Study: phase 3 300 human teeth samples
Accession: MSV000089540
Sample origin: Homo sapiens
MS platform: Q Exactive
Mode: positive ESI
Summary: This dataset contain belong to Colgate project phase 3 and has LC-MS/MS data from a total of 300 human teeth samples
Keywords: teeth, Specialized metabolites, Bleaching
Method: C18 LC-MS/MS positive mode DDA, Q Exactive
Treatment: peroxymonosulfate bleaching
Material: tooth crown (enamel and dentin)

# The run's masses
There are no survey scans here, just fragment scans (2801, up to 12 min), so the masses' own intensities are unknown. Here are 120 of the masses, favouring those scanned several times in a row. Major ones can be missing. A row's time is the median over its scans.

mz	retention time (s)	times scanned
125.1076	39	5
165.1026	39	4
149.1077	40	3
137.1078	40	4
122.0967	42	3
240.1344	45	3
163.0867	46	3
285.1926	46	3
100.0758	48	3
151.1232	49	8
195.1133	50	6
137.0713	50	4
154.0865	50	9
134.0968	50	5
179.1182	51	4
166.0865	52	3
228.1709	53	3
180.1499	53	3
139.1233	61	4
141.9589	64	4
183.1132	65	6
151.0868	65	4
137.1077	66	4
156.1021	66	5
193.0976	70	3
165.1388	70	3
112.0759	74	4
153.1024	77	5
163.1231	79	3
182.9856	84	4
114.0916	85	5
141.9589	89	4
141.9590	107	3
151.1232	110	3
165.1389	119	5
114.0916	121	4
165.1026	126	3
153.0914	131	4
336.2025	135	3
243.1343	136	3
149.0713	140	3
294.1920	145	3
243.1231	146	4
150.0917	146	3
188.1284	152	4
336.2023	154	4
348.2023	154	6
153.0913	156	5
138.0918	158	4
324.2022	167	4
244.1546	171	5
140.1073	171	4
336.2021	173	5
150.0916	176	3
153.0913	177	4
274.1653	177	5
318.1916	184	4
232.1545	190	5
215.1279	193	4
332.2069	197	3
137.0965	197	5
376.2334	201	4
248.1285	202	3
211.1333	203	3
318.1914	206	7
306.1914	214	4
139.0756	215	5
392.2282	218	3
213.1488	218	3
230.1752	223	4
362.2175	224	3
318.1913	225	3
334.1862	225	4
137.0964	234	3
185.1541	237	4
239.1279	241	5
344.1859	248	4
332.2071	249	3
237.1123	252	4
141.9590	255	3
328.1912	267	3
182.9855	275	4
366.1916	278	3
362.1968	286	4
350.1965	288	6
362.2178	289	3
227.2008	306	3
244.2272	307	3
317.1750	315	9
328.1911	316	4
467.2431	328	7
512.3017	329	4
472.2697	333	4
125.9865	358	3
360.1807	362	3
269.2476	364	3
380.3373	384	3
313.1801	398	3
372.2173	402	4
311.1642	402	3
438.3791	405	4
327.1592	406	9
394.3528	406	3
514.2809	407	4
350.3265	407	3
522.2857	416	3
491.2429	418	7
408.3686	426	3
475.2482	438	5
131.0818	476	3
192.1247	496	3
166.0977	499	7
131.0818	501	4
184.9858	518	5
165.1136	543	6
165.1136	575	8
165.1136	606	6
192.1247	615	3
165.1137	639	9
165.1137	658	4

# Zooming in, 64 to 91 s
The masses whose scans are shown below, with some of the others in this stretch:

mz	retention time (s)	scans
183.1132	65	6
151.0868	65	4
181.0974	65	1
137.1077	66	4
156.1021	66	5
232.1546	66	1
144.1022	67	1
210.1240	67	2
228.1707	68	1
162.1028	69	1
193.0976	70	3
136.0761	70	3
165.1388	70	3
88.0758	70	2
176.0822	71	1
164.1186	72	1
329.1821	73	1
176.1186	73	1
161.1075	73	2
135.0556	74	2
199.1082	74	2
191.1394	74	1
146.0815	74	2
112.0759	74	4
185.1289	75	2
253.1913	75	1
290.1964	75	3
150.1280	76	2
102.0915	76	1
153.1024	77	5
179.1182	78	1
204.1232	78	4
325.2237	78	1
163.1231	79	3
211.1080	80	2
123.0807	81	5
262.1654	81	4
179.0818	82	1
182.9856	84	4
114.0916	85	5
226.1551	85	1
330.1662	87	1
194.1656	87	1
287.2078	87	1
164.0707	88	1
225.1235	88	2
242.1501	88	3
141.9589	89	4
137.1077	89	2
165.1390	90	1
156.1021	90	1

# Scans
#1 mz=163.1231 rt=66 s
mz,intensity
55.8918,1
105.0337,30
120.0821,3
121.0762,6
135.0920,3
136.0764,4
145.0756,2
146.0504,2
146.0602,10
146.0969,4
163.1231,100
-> Tentative composition C10H15N2+.

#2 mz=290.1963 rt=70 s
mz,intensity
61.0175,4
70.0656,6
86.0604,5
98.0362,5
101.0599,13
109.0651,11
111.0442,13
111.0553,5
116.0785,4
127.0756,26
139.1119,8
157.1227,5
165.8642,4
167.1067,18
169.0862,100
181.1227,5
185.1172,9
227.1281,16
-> Tentative composition C14H28NO5+. Much of the strong signal is not assigned to this ion.

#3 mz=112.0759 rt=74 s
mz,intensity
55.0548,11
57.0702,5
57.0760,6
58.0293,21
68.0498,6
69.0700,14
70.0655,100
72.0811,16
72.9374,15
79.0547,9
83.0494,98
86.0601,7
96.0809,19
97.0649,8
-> Ion formula C6H10NO+; adduct and structure open. Confidence 1.00.
Structure candidates, most likely first:
- 3-methyl-N-methylidenebut-2-enamide, C=NC(=O)C=C(C)C as [M+H]+ (0.11)
- N-(hydroxymethyl)-3-methylbut-2-enamide, CC(C)=CC(=O)NCO as [M+H-H2O]+ (0.04)
- something else (0.85)
Assigned peaks:
- 55.0548: C4H7+
- 57.0702: C4H9+
- 58.0293: C2H4NO+
- 68.0498: C4H6N+
- 69.0700: C5H9+
- 70.0655: C4H8N+
- 83.0494: C5H7O+
- 86.0601: C4H8NO+

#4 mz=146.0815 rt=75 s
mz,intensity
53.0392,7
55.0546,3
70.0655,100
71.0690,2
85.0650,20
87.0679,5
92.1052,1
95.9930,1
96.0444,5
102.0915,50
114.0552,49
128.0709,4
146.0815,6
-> Likely formula C6H11NO3 ([M+H]+, ion C6H12NO3+). Confidence 0.90.
Assigned peaks:
- 53.0392: C4H5+
- 70.0655: C4H8N+
- 85.0650: C5H9O+
- 96.0444: C5H6NO+
- 102.0915: C5H12NO+
- 114.0552: C5H8NO2+
- 128.0709: C6H10NO2+
- 146.0815: C6H12NO3+ precursor

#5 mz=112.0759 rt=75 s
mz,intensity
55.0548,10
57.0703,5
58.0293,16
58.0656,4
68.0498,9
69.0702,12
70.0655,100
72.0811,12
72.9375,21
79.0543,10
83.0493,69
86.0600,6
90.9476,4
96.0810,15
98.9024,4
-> Ion formula C6H10NO+; adduct and structure open. Confidence 1.00.
Structure candidates, most likely first:
- 3-methyl-N-methylidenebut-2-enamide, C=NC(=O)C=C(C)C as [M+H]+ (0.11)
- N-(hydroxymethyl)-3-methylbut-2-enamide, CC(C)=CC(=O)NCO as [M+H-H2O]+ (0.04)
- something else (0.85)
Assigned peaks:
- 55.0548: C4H7+
- 57.0703: C4H9+
- 58.0293: C2H4NO+
- 68.0498: C4H6N+
- 69.0702: C5H9+
- 70.0655: C4H8N+
- 83.0493: C5H7O+
- 86.0600: C4H8NO+

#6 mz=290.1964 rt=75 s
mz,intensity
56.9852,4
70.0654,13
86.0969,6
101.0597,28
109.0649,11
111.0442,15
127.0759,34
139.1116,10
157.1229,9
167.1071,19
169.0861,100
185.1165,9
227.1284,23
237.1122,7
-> Tentative composition C14H28NO5+. Confidence 0.55.
Assigned peaks:
- 101.0597: C5H9O2+
- 109.0649: C7H9O+
- 111.0442: C6H7O2+
- 127.0759: C7H11O2+
- 139.1116: C9H15O+
- 157.1229: C9H17O2+
- 227.1284: C12H19O4+

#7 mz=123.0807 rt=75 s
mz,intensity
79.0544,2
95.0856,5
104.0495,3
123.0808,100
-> Likely formula C8H10O ([M+H]+, ion C8H11O+). Confidence 0.70.
Structure candidates for C8H10O [M+H]+, most likely first:
- 2,3-dimethylidenehex-4-enal, C=C(C=O)C(=C)C=CC (0.09)
- 2-ethylidene-3-methylidenepent-4-enal, C=CC(=C)C(C=O)=CC (0.08)
- 3,4-dimethyl-7-oxabicyclo[2.2.1]hepta-1(6),2-diene, CC1=CC2=CCC1(C)O2 (0.04)
- something else (0.79)
Assigned peaks:
- 79.0544: C6H7+
- 95.0856: C7H11+

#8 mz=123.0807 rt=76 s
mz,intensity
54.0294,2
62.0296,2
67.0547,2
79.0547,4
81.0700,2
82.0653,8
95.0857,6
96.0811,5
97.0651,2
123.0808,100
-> Likely formula C8H10O ([M+H]+, ion C8H11O+). Confidence 0.83.
Assigned peaks:
- 67.0547: C5H7+
- 79.0547: C6H7+
- 81.0700: C6H9+
- 95.0857: C7H11+
- 97.0651: C6H9O+

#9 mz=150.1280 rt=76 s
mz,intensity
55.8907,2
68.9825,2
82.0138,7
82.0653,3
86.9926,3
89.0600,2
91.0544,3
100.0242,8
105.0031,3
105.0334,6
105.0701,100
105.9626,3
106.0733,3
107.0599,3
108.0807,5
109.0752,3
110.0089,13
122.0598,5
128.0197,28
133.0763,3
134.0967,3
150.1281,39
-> Ion formula C10H16N+; adduct and structure open. Confidence 1.00.
Assigned peaks:
- 105.0701: C8H9+
- 108.0807: C7H10N+
- 150.1281: C10H16N+ precursor

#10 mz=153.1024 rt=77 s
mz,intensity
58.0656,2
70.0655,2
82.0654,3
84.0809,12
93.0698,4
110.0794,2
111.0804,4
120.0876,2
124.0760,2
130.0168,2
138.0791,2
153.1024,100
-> Likely formula C8H12N2O ([M+H]+, ion C8H13N2O+). Confidence 0.84.
Assigned peaks:
- 58.0656: C3H8N+
- 70.0655: C4H8N+
- 82.0654: C5H8N+
- 84.0809: C5H10N+
- 93.0698: C7H9+
- 111.0804: C7H11O+
- 124.0760: C7H10NO+
- 138.0791: C7H10N2O+•
- 153.1024: C8H13N2O+ precursor

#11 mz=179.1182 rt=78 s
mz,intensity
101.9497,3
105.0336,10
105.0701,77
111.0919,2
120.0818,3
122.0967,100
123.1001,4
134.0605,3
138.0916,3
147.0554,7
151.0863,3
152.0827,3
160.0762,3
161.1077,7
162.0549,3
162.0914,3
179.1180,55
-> Ion formula C10H15N2O+; adduct and structure open. Confidence 1.00. Likely class: Carboxylic acids and derivatives.
Assigned peaks:
- 105.0336: C7H5O+
- 105.0701: C8H9+
- 122.0967: C8H12N+
- 161.1077: C10H13N2+
- 179.1180: C10H15N2O+ precursor

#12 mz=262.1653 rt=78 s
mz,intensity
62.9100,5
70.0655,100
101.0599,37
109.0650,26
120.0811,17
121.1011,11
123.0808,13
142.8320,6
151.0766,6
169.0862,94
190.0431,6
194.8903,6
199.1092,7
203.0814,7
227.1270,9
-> Tentative composition C12H24NO5+. Confidence 0.86.
Assigned peaks:
- 101.0599: C5H9O2+
- 109.0650: C7H9O+
- 121.1011: C9H13+
- 151.0766: C9H11O2+
- 169.0862: C9H13O3+

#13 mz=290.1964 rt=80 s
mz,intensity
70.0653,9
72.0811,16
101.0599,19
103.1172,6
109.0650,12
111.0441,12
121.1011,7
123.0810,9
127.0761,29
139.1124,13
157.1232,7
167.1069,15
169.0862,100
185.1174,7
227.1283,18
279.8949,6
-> Tentative composition C14H28NO5+. Confidence 0.55.
Assigned peaks:
- 101.0599: C5H9O2+
- 109.0650: C7H9O+
- 111.0441: C6H7O2+
- 121.1011: C9H13+
- 127.0761: C7H11O2+
- 139.1124: C9H15O+
- 157.1232: C9H17O2+
- 185.1174: C10H17O3+
- 227.1283: C12H19O4+

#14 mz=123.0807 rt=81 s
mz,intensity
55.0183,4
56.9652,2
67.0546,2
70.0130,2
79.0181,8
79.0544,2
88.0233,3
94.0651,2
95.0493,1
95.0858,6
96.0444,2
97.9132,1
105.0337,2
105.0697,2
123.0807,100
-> Likely formula C8H10O ([M+H]+, ion C8H11O+). Confidence 0.92.
Assigned peaks:
- 55.0183: C3H3O+
- 67.0546: C5H7+
- 79.0181: C5H3O+
- 79.0544: C6H7+
- 95.0493: C6H7O+
- 95.0858: C7H11+
- 105.0697: C8H9+

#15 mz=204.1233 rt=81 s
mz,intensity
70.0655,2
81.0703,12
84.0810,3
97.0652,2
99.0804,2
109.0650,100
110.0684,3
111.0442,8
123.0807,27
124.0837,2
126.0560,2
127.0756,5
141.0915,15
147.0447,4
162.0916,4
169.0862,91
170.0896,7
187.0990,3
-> Ion formula C9H18NO4+; adduct and structure open. Confidence 1.00.
Assigned peaks:
- 81.0703: C6H9+
- 109.0650: C7H9O+
- 111.0442: C6H7O2+
- 127.0756: C7H11O2+
- 141.0915: C8H13O2+
- 169.0862: C9H13O3+

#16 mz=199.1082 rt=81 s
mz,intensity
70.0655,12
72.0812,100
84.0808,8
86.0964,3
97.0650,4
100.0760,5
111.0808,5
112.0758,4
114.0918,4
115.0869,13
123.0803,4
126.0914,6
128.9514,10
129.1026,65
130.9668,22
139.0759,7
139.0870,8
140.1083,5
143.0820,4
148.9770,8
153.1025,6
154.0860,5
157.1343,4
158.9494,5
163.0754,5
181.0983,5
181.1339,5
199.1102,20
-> Ion formula C9H15N2O3+; adduct and structure open. Confidence 1.00. Likely class: Carboxylic acids and derivatives.
Assigned peaks:
- 70.0655: C4H8N+
- 72.0812: C4H10N+
- 84.0808: C5H10N+
- 97.0650: C6H9O+
- 100.0760: C5H10NO+
- 111.0808: C7H11O+
- 112.0758: C6H10NO+
- 114.0918: C6H12NO+
- 115.0869: C5H11N2O+
- 126.0914: C7H12NO+
- 129.1026: C6H13N2O+
- 139.0759: C8H11O2+
- 139.0870: C7H11N2O+
- 140.1083: C8H14NO+
- 143.0820: C6H11N2O2+
- 153.1025: C8H13N2O+
- 154.0860: C8H12NO2+
- 181.0983: C9H13N2O2+
- 199.1102: C9H15N2O3+ precursor

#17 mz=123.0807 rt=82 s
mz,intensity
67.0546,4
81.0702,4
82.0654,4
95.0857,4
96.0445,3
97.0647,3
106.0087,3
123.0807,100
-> Ion formula C8H11O+; adduct and structure open. Confidence 0.94.
Structure candidates for C8H10O [M+H]+, most likely first:
- 7-methylbicyclo[3.2.0]hept-3-en-6-one, CC1C(=O)C2C=CCC12 (0.05)
- 4-methylidene-2-oxatricyclo[3.2.1.01,3]octane, C=C1C2CCC3(C2)OC13 (0.05)
- 7-bicyclo[4.1.0]heptanylidenemethanone, O=C=C1C2CCCCC12 (0.05)
- something else (0.85)
Assigned peaks:
- 67.0546: C5H7+
- 81.0702: C6H9+
- 95.0857: C7H11+
- 97.0647: C6H9O+

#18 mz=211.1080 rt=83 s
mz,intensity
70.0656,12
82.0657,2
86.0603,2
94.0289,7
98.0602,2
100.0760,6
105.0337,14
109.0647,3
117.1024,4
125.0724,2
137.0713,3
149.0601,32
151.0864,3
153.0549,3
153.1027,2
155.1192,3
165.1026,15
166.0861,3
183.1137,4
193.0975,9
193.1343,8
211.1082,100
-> Likely formula C10H14N2O3 ([M+H]+, ion C10H15N2O3+). Confidence 0.75.
Structure candidates for C10H14N2O3 [M+H]+, most likely first:
- Cyclic-Pro-hyp, O=C1C2CC(O)CN2C(=O)C2CCCN12 (0.04)
- 3-methyl-2-(1H-pyrrole-2-carbonylamino)butanoic acid, CC(C)C(NC(=O)c1ccc[nH]1)C(=O)O (0.04)
- Pelopurin A, O=C1C2CCCN2C(=O)C2(O)CCCN12 (0.03)
- something else (0.89)
Assigned peaks:
- 70.0656: C4H8N+
- 82.0657: C5H8N+
- 86.0603: C4H8NO+
- 94.0289: C5H4NO+
- 98.0602: C5H8NO+
- 100.0760: C5H10NO+
- 105.0337: C7H5O+
- 109.0647: C7H9O+
- 137.0713: C7H9N2O+
- 149.0601: C9H9O2+
- 151.0864: C8H11N2O+
- 153.0549: C8H9O3+
- 153.1027: C8H13N2O+
- 155.1192: C8H15N2O+
- 165.1026: C9H13N2O+
- 166.0861: C9H12NO2+
- 183.1137: C9H15N2O2+
- 193.0975: C10H13N2O2+
- 211.1082: C10H15N2O3+ precursor

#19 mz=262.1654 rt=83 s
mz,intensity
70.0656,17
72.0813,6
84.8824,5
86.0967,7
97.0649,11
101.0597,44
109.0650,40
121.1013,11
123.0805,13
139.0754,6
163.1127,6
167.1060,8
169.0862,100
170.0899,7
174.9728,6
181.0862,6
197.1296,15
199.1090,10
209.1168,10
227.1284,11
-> Likely formula C12H20O5 ([M+NH4]+, ion C12H24NO5+). Confidence 0.94.
Assigned peaks:
- 97.0649: C6H9O+
- 101.0597: C5H9O2+
- 109.0650: C7H9O+
- 121.1013: C9H13+
- 139.0754: C8H11O2+
- 163.1127: C11H15O+
- 167.1060: C10H15O2+
- 169.0862: C9H13O3+
- 181.0862: C10H13O3+
- 209.1168: C12H17O3+
- 227.1284: C12H19O4+

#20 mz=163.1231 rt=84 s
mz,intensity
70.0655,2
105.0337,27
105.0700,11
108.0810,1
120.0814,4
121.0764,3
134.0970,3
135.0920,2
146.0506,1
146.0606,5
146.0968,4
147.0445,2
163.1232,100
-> Tentative composition C10H15N2+.

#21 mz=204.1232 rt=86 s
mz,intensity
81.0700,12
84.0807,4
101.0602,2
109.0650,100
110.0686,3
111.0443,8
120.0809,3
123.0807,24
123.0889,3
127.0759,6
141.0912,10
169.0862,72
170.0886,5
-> Ion formula C9H18NO4+; adduct and structure open. Confidence 1.00.
Assigned peaks:
- 81.0700: C6H9+
- 109.0650: C7H9O+
- 111.0443: C6H7O2+
- 127.0759: C7H11O2+
- 141.0912: C8H13O2+
- 169.0862: C9H13O3+

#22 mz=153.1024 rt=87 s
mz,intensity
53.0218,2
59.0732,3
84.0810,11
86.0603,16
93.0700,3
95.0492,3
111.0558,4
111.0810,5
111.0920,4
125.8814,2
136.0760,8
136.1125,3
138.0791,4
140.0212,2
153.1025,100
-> Likely formula C8H12N2O ([M+H]+, ion C8H13N2O+). Confidence 0.76.
Assigned peaks:
- 84.0810: C5H10N+
- 86.0603: C4H8NO+
- 93.0700: C7H9+
- 95.0492: C6H7O+
- 111.0558: C5H7N2O+
- 111.0810: C7H11O+
- 111.0920: C6H11N2+
- 136.0760: C8H10NO+
- 138.0791: C7H10N2O+•
- 153.1025: C8H13N2O+ precursor

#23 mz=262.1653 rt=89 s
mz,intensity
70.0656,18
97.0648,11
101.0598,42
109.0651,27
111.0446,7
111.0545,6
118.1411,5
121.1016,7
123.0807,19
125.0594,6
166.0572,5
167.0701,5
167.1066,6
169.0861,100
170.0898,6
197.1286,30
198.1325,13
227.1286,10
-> Tentative composition C12H24NO5+. Confidence 0.62.
Assigned peaks:
- 97.0648: C6H9O+
- 101.0598: C5H9O2+
- 109.0651: C7H9O+
- 111.0446: C6H7O2+
- 121.1016: C9H13+
- 125.0594: C7H9O2+
- 167.0701: C9H11O3+
- 167.1066: C10H15O2+
- 169.0861: C9H13O3+
- 227.1286: C12H19O4+

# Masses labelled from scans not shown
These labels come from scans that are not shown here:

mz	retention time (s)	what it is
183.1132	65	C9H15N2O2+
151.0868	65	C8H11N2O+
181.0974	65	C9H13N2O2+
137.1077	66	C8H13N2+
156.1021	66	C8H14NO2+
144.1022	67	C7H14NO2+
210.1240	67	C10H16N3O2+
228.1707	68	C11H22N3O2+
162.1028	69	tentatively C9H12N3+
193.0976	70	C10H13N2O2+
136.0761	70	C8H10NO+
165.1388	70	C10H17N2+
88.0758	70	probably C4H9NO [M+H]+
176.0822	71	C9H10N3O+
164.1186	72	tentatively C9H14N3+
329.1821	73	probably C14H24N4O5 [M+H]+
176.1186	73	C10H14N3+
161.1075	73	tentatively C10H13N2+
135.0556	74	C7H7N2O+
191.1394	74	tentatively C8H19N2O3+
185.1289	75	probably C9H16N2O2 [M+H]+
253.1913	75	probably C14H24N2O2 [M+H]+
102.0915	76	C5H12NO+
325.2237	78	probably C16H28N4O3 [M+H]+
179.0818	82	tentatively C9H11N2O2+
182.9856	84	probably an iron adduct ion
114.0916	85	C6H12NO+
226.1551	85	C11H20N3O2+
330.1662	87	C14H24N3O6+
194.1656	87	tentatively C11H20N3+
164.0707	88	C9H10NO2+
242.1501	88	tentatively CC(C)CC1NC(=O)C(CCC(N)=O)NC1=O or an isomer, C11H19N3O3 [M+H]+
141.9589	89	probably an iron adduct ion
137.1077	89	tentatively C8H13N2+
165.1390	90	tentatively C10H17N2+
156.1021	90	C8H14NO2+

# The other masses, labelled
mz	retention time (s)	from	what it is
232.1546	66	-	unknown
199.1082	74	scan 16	C9H15N2O3+
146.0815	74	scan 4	probably C6H11NO3 [M+H]+
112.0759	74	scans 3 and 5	C6H10NO+
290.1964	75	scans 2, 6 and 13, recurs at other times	tentatively C14H28NO5+ (the spectrum may be mixed) (perhaps background, or a peak's tail)
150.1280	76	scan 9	C10H16N+
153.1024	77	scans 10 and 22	probably C8H12N2O [M+H]+
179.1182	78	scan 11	C10H15N2O+
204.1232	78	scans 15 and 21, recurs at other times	C9H18NO4+ (perhaps background, or a peak's tail)
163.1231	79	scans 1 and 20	tentatively C10H15N2+
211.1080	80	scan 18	probably C10H14N2O3 [M+H]+
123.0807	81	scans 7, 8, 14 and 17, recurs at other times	probably C8H10O [M+H]+ (perhaps background, or a peak's tail)
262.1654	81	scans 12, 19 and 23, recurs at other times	probably C12H20O5 [M+NH4]+ (perhaps background, or a peak's tail)
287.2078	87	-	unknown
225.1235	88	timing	probably [M+H-NH3]+ of the molecule that gives 242.1501 (tentatively CC(C)CC1NC(=O)C(CCC(N)=O)NC1=O or an isomer)

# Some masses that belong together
- At 88 s, 2 masses probably come from one molecule, tentatively CC(C)CC1NC(=O)C(CCC(N)=O)NC1=O or an isomer (C11H19N3O3): 242.1501 [M+H]+ and 225.1235 [M+H-NH3]+.